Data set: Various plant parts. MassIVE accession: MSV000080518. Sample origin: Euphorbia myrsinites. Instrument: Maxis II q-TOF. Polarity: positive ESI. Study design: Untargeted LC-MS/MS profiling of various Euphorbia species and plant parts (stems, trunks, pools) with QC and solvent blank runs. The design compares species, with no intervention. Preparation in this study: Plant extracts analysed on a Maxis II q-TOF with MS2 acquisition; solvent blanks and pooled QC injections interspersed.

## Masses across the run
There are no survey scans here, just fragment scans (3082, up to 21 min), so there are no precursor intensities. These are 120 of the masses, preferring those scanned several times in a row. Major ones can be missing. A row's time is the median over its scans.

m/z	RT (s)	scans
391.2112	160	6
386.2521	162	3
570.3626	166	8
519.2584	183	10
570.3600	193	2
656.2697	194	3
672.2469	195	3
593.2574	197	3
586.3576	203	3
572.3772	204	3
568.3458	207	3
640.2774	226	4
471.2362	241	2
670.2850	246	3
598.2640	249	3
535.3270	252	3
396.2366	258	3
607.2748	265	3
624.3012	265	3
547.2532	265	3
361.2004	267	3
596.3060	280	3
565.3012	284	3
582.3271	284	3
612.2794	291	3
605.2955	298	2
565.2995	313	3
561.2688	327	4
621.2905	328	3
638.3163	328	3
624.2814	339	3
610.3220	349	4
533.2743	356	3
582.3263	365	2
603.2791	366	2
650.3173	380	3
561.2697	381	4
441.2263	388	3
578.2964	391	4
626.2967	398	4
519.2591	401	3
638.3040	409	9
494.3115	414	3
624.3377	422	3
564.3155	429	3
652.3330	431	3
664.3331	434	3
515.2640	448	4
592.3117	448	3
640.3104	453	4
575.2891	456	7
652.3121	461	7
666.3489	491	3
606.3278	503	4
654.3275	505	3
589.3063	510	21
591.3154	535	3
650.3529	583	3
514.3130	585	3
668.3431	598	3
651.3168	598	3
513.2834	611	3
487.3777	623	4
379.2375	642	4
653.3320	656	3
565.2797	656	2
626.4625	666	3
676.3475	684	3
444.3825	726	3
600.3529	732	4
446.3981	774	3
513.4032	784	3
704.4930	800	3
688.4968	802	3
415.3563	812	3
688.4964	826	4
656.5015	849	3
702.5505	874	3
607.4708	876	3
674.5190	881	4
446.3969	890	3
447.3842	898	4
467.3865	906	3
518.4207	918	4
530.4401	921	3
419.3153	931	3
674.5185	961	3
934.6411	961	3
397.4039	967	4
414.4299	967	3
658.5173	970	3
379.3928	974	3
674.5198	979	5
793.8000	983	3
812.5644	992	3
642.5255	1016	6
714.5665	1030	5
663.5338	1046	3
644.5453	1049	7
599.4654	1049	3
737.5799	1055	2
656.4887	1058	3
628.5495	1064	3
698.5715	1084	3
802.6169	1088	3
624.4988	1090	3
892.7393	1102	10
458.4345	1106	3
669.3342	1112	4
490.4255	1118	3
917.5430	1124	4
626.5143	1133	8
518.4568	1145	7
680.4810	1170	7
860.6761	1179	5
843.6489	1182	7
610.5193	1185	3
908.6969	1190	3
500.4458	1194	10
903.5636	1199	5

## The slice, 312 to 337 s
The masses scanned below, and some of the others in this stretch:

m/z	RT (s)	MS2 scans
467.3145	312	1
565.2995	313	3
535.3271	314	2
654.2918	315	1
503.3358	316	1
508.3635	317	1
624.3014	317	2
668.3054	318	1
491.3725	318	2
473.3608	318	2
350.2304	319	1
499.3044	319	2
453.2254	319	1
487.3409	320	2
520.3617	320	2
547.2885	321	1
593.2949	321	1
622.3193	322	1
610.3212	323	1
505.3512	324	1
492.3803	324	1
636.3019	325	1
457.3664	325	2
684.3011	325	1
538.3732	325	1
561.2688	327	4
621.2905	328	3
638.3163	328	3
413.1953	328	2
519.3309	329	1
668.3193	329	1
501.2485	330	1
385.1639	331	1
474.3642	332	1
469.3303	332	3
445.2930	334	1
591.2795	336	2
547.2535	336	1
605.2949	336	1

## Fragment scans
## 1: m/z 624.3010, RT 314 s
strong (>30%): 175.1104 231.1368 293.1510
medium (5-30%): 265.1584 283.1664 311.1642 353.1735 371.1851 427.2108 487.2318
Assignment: C31H46NO12+; most likely C31H42O12 as [M+NH4]+. No structure assigned.
Peaks:
  487.2318 = C27H35O8+ loss of C4H11NO4
  427.2108 = C25H31O6+ loss of C6H15NO6
  371.1851 = C22H27O5+
  353.1735 = C22H25O4+
  311.1642 = C20H23O3+
  293.1510 = C20H21O2+
  283.1664 = C19H23O2+
  265.1584 = C19H21O+
  231.1368 = C15H19O2+
  175.1104 = C12H15O+

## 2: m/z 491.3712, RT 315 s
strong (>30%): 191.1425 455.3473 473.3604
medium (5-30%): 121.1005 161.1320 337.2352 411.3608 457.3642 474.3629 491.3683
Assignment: Best ion formula, uncertain: C30H51O5+.
Peaks:
  491.3683 = C30H51O5+ precursor
  473.3604 = C30H49O4+ loss of H2O
  455.3473 = C30H47O3+ loss of 2 H2O
  411.3608 = C29H47O+ loss of CH4O4
  337.2352 = C20H33O4+ loss of C10H18O
  191.1425 = C13H19O+

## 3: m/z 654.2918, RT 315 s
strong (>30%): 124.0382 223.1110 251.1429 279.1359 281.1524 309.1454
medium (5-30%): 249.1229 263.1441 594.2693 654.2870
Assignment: C35H44NO11+; most likely C35H43NO11 as [M+H]+. No structure assigned. Likely class: Carboxylic acids and derivatives.
Peaks:
  654.2870 = C35H44NO11+ precursor
  594.2693 = C33H40NO9+ loss of C2H4O2
  309.1454 = C20H21O3+
  281.1524 = C19H21O2+
  279.1359 = C19H19O2+
  251.1429 = C18H19O+
  223.1110 = C16H15O+
  124.0382 = C6H6NO2+

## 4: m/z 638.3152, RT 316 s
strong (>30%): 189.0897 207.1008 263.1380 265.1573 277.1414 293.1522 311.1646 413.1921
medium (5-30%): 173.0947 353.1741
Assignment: Best ion formula, uncertain: C32H48NO12+.
Peaks:
  413.1921 = C24H29O6+
  353.1741 = C22H25O4+
  293.1522 = C20H21O2+
  277.1414 = C16H21O4+
  265.1573 = C19H21O+
  207.1008 = C12H15O3+
  189.0897 = C12H13O2+
  173.0947 = C12H13O+

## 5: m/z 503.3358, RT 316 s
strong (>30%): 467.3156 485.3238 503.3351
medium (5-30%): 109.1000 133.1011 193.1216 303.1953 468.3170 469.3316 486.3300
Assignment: Best ion formula, uncertain: C30H47O6+.
Peaks:
  503.3351 = C30H47O6+ precursor
  485.3238 = C30H45O5+ loss of H2O
  467.3156 = C30H43O4+ loss of 2 H2O
  303.1953 = C19H27O3+
  193.1216 = C12H17O2+
  109.1000 = C8H13+

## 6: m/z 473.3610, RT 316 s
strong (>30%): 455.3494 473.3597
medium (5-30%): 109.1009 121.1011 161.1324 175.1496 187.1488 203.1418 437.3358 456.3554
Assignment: Ion formula C30H49O4+; adduct and structure open.
Peaks:
  473.3597 = C30H49O4+ precursor
  455.3494 = C30H47O3+ loss of H2O
  203.1418 = C14H19O+
  109.1009 = C8H13+

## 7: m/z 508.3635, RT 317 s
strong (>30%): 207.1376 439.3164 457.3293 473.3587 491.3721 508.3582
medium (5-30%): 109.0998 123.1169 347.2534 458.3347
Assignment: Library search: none. Formula: undetermined. By mass alone: 123.1169 C9H15+, 109.0998 C8H13+.

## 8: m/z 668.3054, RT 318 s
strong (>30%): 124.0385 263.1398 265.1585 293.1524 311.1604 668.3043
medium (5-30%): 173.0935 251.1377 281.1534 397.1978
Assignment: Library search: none. Formula: undetermined.

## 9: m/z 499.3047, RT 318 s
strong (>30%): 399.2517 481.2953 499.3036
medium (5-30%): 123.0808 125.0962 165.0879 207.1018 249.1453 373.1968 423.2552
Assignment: C30H43O6+; most likely C30H42O6 as [M+H]+. No structure assigned.
Peaks:
  499.3036 = C30H43O6+ precursor
  481.2953 = C30H41O5+ loss of H2O
  399.2517 = C25H35O4+ loss of C5H8O2
  207.1018 = C12H15O3+
  125.0962 = C8H13O+
  123.0808 = C8H11O+

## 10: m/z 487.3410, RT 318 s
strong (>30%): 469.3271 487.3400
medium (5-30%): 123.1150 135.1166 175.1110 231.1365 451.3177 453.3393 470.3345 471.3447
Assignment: Ion formula C30H47O5+; adduct and structure open.
Peaks:
  487.3400 = C30H47O5+ precursor
  470.3345 = C30H46O4+•
  469.3271 = C30H45O4+ loss of H2O
  451.3177 = C30H43O3+ loss of 2 H2O
  231.1365 = C15H19O2+
  175.1110 = C12H15O+
  135.1166 = C10H15+

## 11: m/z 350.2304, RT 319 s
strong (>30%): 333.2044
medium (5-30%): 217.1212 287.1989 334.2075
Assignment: C20H32NO4+; most likely C20H28O4 as [M+NH4]+. No structure assigned.
Peaks:
  333.2044 = C20H29O4+ loss of NH3
  287.1989 = C19H27O2+ loss of CH5NO2
  217.1212 = C14H17O2+ loss of C6H15NO2

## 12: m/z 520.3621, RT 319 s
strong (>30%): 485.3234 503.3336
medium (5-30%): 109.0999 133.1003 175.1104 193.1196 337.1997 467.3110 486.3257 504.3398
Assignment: Ion formula C30H50NO6+; adduct and structure open. Another ion of the same compound would help confirm this.
Peaks:
  503.3336 = C30H47O6+ loss of NH3
  485.3234 = C30H45O5+ loss of H2O + NH3
  467.3110 = C30H43O4+ loss of 2 H2O + NH3
  337.1997 = C19H29O5+ loss of C11H21NO
  175.1104 = C12H15O+
  109.0999 = C8H13+

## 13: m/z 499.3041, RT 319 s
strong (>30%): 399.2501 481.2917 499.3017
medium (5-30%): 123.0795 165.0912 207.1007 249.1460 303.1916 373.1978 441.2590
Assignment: C30H43O6+; most likely C30H42O6 as [M+H]+. No structure assigned.
Peaks:
  499.3017 = C30H43O6+ precursor
  481.2917 = C30H41O5+ loss of H2O
  441.2590 = C27H37O5+ loss of C3H6O
  399.2501 = C25H35O4+ loss of C5H8O2
  373.1978 = C22H29O5+ loss of C8H14O
  249.1460 = C15H21O3+
  207.1007 = C12H15O3+
  165.0912 = C10H13O2+
  123.0795 = C8H11O+

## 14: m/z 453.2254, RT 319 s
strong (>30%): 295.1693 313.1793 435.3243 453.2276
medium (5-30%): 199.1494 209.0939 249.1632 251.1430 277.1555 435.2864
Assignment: Best ion formula, uncertain: C27H33O6+.
Peaks:
  453.2276 = C27H33O6+ precursor
  313.1793 = C20H25O3+ loss of C7H8O3
  295.1693 = C20H23O2+ loss of C7H10O4
  251.1430 = C18H19O+
  249.1632 = C19H21+
  209.0939 = C15H13O+

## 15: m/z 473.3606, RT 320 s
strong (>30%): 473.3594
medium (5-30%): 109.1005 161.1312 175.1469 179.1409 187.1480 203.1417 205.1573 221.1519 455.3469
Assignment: Ion formula C30H49O4+; adduct and structure open.
Peaks:
  473.3594 = C30H49O4+ precursor
  221.1519 = C14H21O2+
  205.1573 = C14H21O+
  203.1417 = C14H19O+
  187.1480 = C14H19+
  175.1469 = C13H19+
  109.1005 = C8H13+

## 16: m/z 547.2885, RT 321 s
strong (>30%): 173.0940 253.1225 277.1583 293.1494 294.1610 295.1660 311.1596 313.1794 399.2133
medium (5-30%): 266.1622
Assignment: Best ion formula, uncertain: C30H43O9+. Another ion of the same compound would help confirm this.
Peaks:
  399.2133 = C24H31O5+ loss of C6H12O4
  313.1794 = C20H25O3+
  294.1610 = C20H22O2+•
  277.1583 = C20H21O+
  253.1225 = C17H17O2+

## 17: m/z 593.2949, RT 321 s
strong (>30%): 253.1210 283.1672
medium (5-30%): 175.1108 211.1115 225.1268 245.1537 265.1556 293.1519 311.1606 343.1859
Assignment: Best ion formula, uncertain: C31H45O11+.
Peaks:
  293.1519 = C20H21O2+
  283.1672 = C19H23O2+
  253.1210 = C17H17O2+
  245.1537 = C16H21O2+
  225.1268 = C16H17O+
  211.1115 = C15H15O+
  175.1108 = C12H15O+

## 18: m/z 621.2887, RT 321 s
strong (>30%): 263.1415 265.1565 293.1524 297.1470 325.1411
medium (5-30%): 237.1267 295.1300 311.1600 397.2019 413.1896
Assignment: Best ion formula, uncertain: C32H45O12+.
Peaks:
  325.1411 = C20H21O4+
  297.1470 = C19H21O3+
  295.1300 = C19H19O3+
  293.1524 = C20H21O2+
  265.1565 = C19H21O+
  263.1415 = C19H19O+
  237.1267 = C17H17O+
Structure candidates for C32H44O12 [M+H]+, most likely first:
  Euphorbiaproliferin C, CC(=O)OC1C2(C)OCC3(C(=O)C=CC(C(C)(C)OC(C)=O)C23)C(OC(C)=O)C2C(OC(=O)C(C)C)C(C)CC21OC(C)=O (0.04)
  C=C1C(OC(=O)C(C)C)C(OC(C)=O)C(=O)C(C)(C)C=CC(C)C(=O)C2(OC(C)=O)CC(C)C(OC(C)=O)C2C1OC(C)=O (0.03)
  C=CC1(C)C=C2C(=O)C(=O)C3C(C)(COC(=O)C(C)C)C(OC(C)=O)CC4CC43C2(OC2OC(CO)C(O)C(O)C2O)CC1 (in silico) (0.03)
  not listed (0.90)

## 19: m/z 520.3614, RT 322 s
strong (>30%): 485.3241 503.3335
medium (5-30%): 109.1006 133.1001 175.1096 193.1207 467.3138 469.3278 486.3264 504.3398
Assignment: Best ion formula, uncertain: C30H50NO6+. Another ion of the same compound would help confirm this.
Peaks:
  503.3335 = C30H47O6+ loss of NH3
  485.3241 = C30H45O5+ loss of H2O + NH3
  467.3138 = C30H43O4+ loss of 2 H2O + NH3
  193.1207 = C12H17O2+
  109.1006 = C8H13+

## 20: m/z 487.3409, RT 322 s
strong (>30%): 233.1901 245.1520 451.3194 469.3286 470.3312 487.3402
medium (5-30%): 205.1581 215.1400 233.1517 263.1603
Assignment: Ion formula C30H47O5+; adduct and structure open.
Peaks:
  487.3402 = C30H47O5+ precursor
  469.3286 = C30H45O4+ loss of H2O
  451.3194 = C30H43O3+ loss of 2 H2O
  245.1520 = C16H21O2+
  233.1901 = C16H25O+
  233.1517 = C15H21O2+
  205.1581 = C14H21O+

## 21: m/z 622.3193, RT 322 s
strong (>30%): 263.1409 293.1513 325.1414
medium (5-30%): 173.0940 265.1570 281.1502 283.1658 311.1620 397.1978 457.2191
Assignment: Best ion formula, uncertain: C32H48NO11+.
Peaks:
  457.2191 = C26H33O7+ loss of C6H15NO4
  397.1978 = C24H29O5+
  325.1414 = C20H21O4+
  311.1620 = C20H23O3+
  293.1513 = C20H21O2+
  265.1570 = C19H21O+
  263.1409 = C19H19O+

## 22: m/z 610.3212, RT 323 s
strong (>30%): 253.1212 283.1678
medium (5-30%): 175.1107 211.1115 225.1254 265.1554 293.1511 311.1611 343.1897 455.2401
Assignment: C31H48NO11+; most likely C31H44O11 as [M+NH4]+. No structure assigned.
Peaks:
  343.1897 = C21H27O4+
  311.1611 = C20H23O3+
  293.1511 = C20H21O2+
  283.1678 = C19H23O2+
  253.1212 = C17H17O2+
  225.1254 = C16H17O+
  211.1115 = C15H15O+
  175.1107 = C12H15O+

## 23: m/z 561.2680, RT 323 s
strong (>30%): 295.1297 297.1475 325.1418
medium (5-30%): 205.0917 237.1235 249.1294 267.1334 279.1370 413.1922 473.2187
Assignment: Ion formula C30H41O10+; adduct and structure open.
Peaks:
  413.1922 = C24H29O6+ loss of C6H12O4
  325.1418 = C20H21O4+
  297.1475 = C19H21O3+
  295.1297 = C19H19O3+
  279.1370 = C19H19O2+

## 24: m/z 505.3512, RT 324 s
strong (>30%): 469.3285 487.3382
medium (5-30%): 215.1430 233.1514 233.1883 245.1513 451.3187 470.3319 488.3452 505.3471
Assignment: Ion formula C30H49O6+; adduct and structure open.
Peaks:
  505.3471 = C30H49O6+ precursor
  488.3452 = C30H48O5+•
  487.3382 = C30H47O5+ loss of H2O
  469.3285 = C30H45O4+ loss of 2 H2O
  451.3187 = C30H43O3+ loss of 3 H2O
  245.1513 = C16H21O2+
  233.1883 = C16H25O+
  233.1514 = C15H21O2+
  215.1430 = C15H19O+
Structure candidates for C30H48O6 [M+H]+, most likely first:
  CC1(C)CC2C3=CCC4C5(C)CCC(=O)C(C)(CO)C5CCC4(C)C3(C)CC(O)C2(CO)C(O)C1O (0.15)
  not listed (0.85)

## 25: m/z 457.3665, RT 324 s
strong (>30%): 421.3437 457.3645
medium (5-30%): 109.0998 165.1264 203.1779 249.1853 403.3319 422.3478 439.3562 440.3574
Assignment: Ion formula C30H49O3+; adduct and structure open.
Peaks:
  457.3645 = C30H49O3+ precursor
  439.3562 = C30H47O2+ loss of H2O
  421.3437 = C30H45O+ loss of 2 H2O
  403.3319 = C30H43+ loss of 3 H2O
  203.1779 = C15H23+
  165.1264 = C11H17O+
  109.0998 = C8H13+

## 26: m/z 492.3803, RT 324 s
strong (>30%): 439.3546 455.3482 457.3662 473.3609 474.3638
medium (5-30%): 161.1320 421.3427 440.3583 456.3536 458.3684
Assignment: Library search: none. Formula: undetermined.

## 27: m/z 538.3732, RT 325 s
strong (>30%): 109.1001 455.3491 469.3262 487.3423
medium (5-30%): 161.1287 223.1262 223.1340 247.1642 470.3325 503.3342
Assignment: Best ion formula, uncertain: C30H52NO7+.

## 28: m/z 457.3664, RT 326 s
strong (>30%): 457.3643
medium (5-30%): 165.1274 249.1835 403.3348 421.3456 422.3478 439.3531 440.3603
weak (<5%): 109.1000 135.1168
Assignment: Ion formula C30H49O3+; adduct and structure open.
Peaks:
  457.3643 = C30H49O3+ precursor
  440.3603 = C30H48O2+•
  439.3531 = C30H47O2+ loss of H2O
  421.3456 = C30H45O+ loss of 2 H2O
  403.3348 = C30H43+ loss of 3 H2O
  249.1835 = C16H25O2+
  165.1274 = C11H17O+
  135.1168 = C10H15+
  109.1000 = C8H13+

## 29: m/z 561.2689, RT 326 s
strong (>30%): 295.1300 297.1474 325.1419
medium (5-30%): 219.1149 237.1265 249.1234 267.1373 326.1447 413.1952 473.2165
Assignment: Ion formula C30H41O10+; adduct and structure open.
Peaks:
  473.2165 = C26H33O8+ loss of C4H8O2
  413.1952 = C24H29O6+ loss of C6H12O4
  325.1419 = C20H21O4+
  297.1474 = C19H21O3+
  295.1300 = C19H19O3+
  267.1373 = C18H19O2+
  237.1265 = C17H17O+
  219.1149 = C17H15+

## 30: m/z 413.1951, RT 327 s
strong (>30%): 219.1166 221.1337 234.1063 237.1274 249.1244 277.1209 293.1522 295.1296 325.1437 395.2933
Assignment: Best ion formula, uncertain: C24H29O6+. May be an in-source fragment.
Peaks:
  325.1437 = C20H21O4+ loss of C4H8O2
  293.1522 = C20H21O2+ loss of C4H8O4
  277.1209 = C19H17O2+ loss of C5H12O4
  237.1274 = C17H17O+ loss of C7H12O5
  219.1166 = C17H15+ loss of C7H14O6

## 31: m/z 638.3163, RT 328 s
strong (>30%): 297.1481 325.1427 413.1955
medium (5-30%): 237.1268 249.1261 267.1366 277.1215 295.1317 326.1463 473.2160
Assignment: C32H48NO12+; most likely C32H44O12 as [M+NH4]+. No structure assigned. Likely class: Prenol lipids.
Peaks:
  473.2160 = C26H33O8+ loss of C6H15NO4
  413.1955 = C24H29O6+
  325.1427 = C20H21O4+
  297.1481 = C19H21O3+
  295.1317 = C19H19O3+
  277.1215 = C19H17O2+
  267.1366 = C18H19O2+
  249.1261 = C18H17O+
  237.1268 = C17H17O+

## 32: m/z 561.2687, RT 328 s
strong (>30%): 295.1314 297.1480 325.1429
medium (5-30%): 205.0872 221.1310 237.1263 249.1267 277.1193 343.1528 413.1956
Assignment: Ion formula C30H41O10+; adduct and structure open.
Peaks:
  413.1956 = C24H29O6+ loss of C6H12O4
  343.1528 = C20H23O5+
  325.1429 = C20H21O4+
  297.1480 = C19H21O3+
  295.1314 = C19H19O3+
  249.1267 = C18H17O+
  237.1263 = C17H17O+
  221.1310 = C17H17+

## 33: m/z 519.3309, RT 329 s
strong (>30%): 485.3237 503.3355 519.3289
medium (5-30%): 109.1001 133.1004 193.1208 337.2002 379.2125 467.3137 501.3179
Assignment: Ion formula C30H47O7+; adduct and structure open. Another ion of the same compound would help confirm this.

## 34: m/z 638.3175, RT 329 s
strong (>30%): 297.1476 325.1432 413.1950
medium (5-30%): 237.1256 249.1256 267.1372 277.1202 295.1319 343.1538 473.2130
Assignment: C32H48NO12+; most likely C32H44O12 as [M+NH4]+. No structure assigned. Likely class: Prenol lipids.
Peaks:
  473.2130 = C26H33O8+ loss of C6H15NO4
  413.1950 = C24H29O6+
  343.1538 = C20H23O5+
  325.1432 = C20H21O4+
  297.1476 = C19H21O3+
  295.1319 = C19H19O3+
  277.1202 = C19H17O2+
  267.1372 = C18H19O2+
  249.1256 = C18H17O+
  237.1256 = C17H17O+

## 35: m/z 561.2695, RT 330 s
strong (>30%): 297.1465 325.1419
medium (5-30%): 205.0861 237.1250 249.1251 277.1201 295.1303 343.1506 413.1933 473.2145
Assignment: Ion formula C30H41O10+; adduct and structure open.
Peaks:
  473.2145 = C26H33O8+ loss of C4H8O2
  413.1933 = C24H29O6+ loss of C6H12O4
  343.1506 = C20H23O5+
  325.1419 = C20H21O4+
  297.1465 = C19H21O3+
  295.1303 = C19H19O3+
  277.1201 = C19H17O2+
  249.1251 = C18H17O+
  237.1250 = C17H17O+
  205.0861 = C12H13O3+

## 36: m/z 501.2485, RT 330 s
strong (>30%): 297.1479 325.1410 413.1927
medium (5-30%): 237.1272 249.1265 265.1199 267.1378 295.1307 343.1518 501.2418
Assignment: Best ion formula, uncertain: C28H37O8+.
Peaks:
  501.2418 = C28H37O8+ precursor
  413.1927 = C24H29O6+ loss of C4H8O2
  343.1518 = C20H23O5+ loss of C8H14O3
  325.1410 = C20H21O4+ loss of C8H16O4
  297.1479 = C19H21O3+
  295.1307 = C19H19O3+
  267.1378 = C18H19O2+
  265.1199 = C18H17O2+
  249.1265 = C18H17O+
  237.1272 = C17H17O+

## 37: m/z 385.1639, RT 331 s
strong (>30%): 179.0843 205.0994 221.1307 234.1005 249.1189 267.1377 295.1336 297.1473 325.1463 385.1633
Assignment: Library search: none. Formula: undetermined. Losses from the precursor: C6H12O6 to 205.0994.

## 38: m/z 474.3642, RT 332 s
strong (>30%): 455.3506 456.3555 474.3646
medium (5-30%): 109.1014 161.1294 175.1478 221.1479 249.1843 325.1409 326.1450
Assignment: Best ion formula, uncertain: C30H49O4+. The selected precursor is its M+1 isotope peak.

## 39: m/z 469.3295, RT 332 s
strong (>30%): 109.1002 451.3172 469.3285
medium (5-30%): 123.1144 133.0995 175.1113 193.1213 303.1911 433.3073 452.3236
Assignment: Ion formula C30H45O4+; adduct and structure open.
Peaks:
  469.3285 = C30H45O4+ precursor
  452.3236 = C30H44O3+•
  451.3172 = C30H43O3+ loss of H2O
  433.3073 = C30H41O2+ loss of 2 H2O
  193.1213 = C12H17O2+
  175.1113 = C12H15O+
  109.1002 = C8H13+

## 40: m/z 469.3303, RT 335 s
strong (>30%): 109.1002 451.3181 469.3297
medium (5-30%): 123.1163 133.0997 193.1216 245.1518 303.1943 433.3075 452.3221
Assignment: Ion formula C30H45O4+; adduct and structure open.
Peaks:
  469.3297 = C30H45O4+ precursor
  451.3181 = C30H43O3+ loss of H2O
  433.3075 = C30H41O2+ loss of 2 H2O
  303.1943 = C19H27O3+ loss of C11H18O
  245.1518 = C16H21O2+
  193.1216 = C12H17O2+
  123.1163 = C9H15+
  109.1002 = C8H13+

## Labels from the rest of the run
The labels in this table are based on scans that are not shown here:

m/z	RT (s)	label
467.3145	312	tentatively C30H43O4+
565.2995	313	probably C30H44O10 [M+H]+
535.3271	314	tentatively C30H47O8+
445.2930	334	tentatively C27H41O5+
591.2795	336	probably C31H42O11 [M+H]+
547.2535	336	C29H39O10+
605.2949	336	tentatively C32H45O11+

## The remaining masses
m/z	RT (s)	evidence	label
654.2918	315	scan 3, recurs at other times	probably C35H43NO11 [M+H]+ (perhaps background, or a peak's tail)
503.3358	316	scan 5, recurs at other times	tentatively C30H47O6+ (perhaps background, or a peak's tail)
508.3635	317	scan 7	not assigned
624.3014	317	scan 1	probably C31H42O12 [M+NH4]+
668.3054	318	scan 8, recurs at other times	not assigned (perhaps background, or a peak's tail)
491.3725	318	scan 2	tentatively C30H51O5+
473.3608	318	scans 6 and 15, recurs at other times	C30H49O4+ (perhaps background, or a peak's tail)
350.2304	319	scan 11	probably C20H28O4 [M+NH4]+
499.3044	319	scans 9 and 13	probably C30H42O6 [M+H]+
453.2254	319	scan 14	tentatively C27H33O6+
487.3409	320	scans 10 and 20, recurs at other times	C30H47O5+ (perhaps background, or a peak's tail)
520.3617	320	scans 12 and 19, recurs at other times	probably C30H50NO6+ (perhaps background, or a peak's tail)
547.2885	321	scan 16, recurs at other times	tentatively C30H43O9+ (perhaps background, or a peak's tail)
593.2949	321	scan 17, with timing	probably [M+H]+ of the molecule that gives 610.3212 (C31H44O11)
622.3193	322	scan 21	tentatively C32H48NO11+
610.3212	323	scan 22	probably C31H44O11 [M+NH4]+
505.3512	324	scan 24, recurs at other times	C30H49O6+ (perhaps background, or a peak's tail)
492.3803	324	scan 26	not assigned
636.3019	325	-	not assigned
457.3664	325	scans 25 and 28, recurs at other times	C30H49O3+ (perhaps background, or a peak's tail)
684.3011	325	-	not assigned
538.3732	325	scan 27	tentatively C30H52NO7+
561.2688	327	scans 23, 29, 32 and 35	C30H41O10+
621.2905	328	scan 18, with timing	probably [M+H]+ of the molecule that gives 638.3163 (C32H44O12)
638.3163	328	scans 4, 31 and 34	probably C32H44O12 [M+NH4]+
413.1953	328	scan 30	tentatively C24H29O6+
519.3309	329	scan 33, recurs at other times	probably C30H47O7+ (perhaps background, or a peak's tail)
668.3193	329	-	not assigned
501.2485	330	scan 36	tentatively C28H37O8+
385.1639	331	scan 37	not assigned
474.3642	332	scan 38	perhaps an isotope peak of C30H49O4+
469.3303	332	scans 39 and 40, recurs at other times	C30H45O4+ (perhaps background, or a peak's tail)

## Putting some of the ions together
- At 323 s, 2 masses probably come from one molecule, C31H44O11: 610.3212 [M+NH4]+ and 593.2949 [M+H]+.
- At 328 s, 2 masses probably come from one molecule, C32H44O12: 638.3163 [M+NH4]+ and 621.2905 [M+H]+.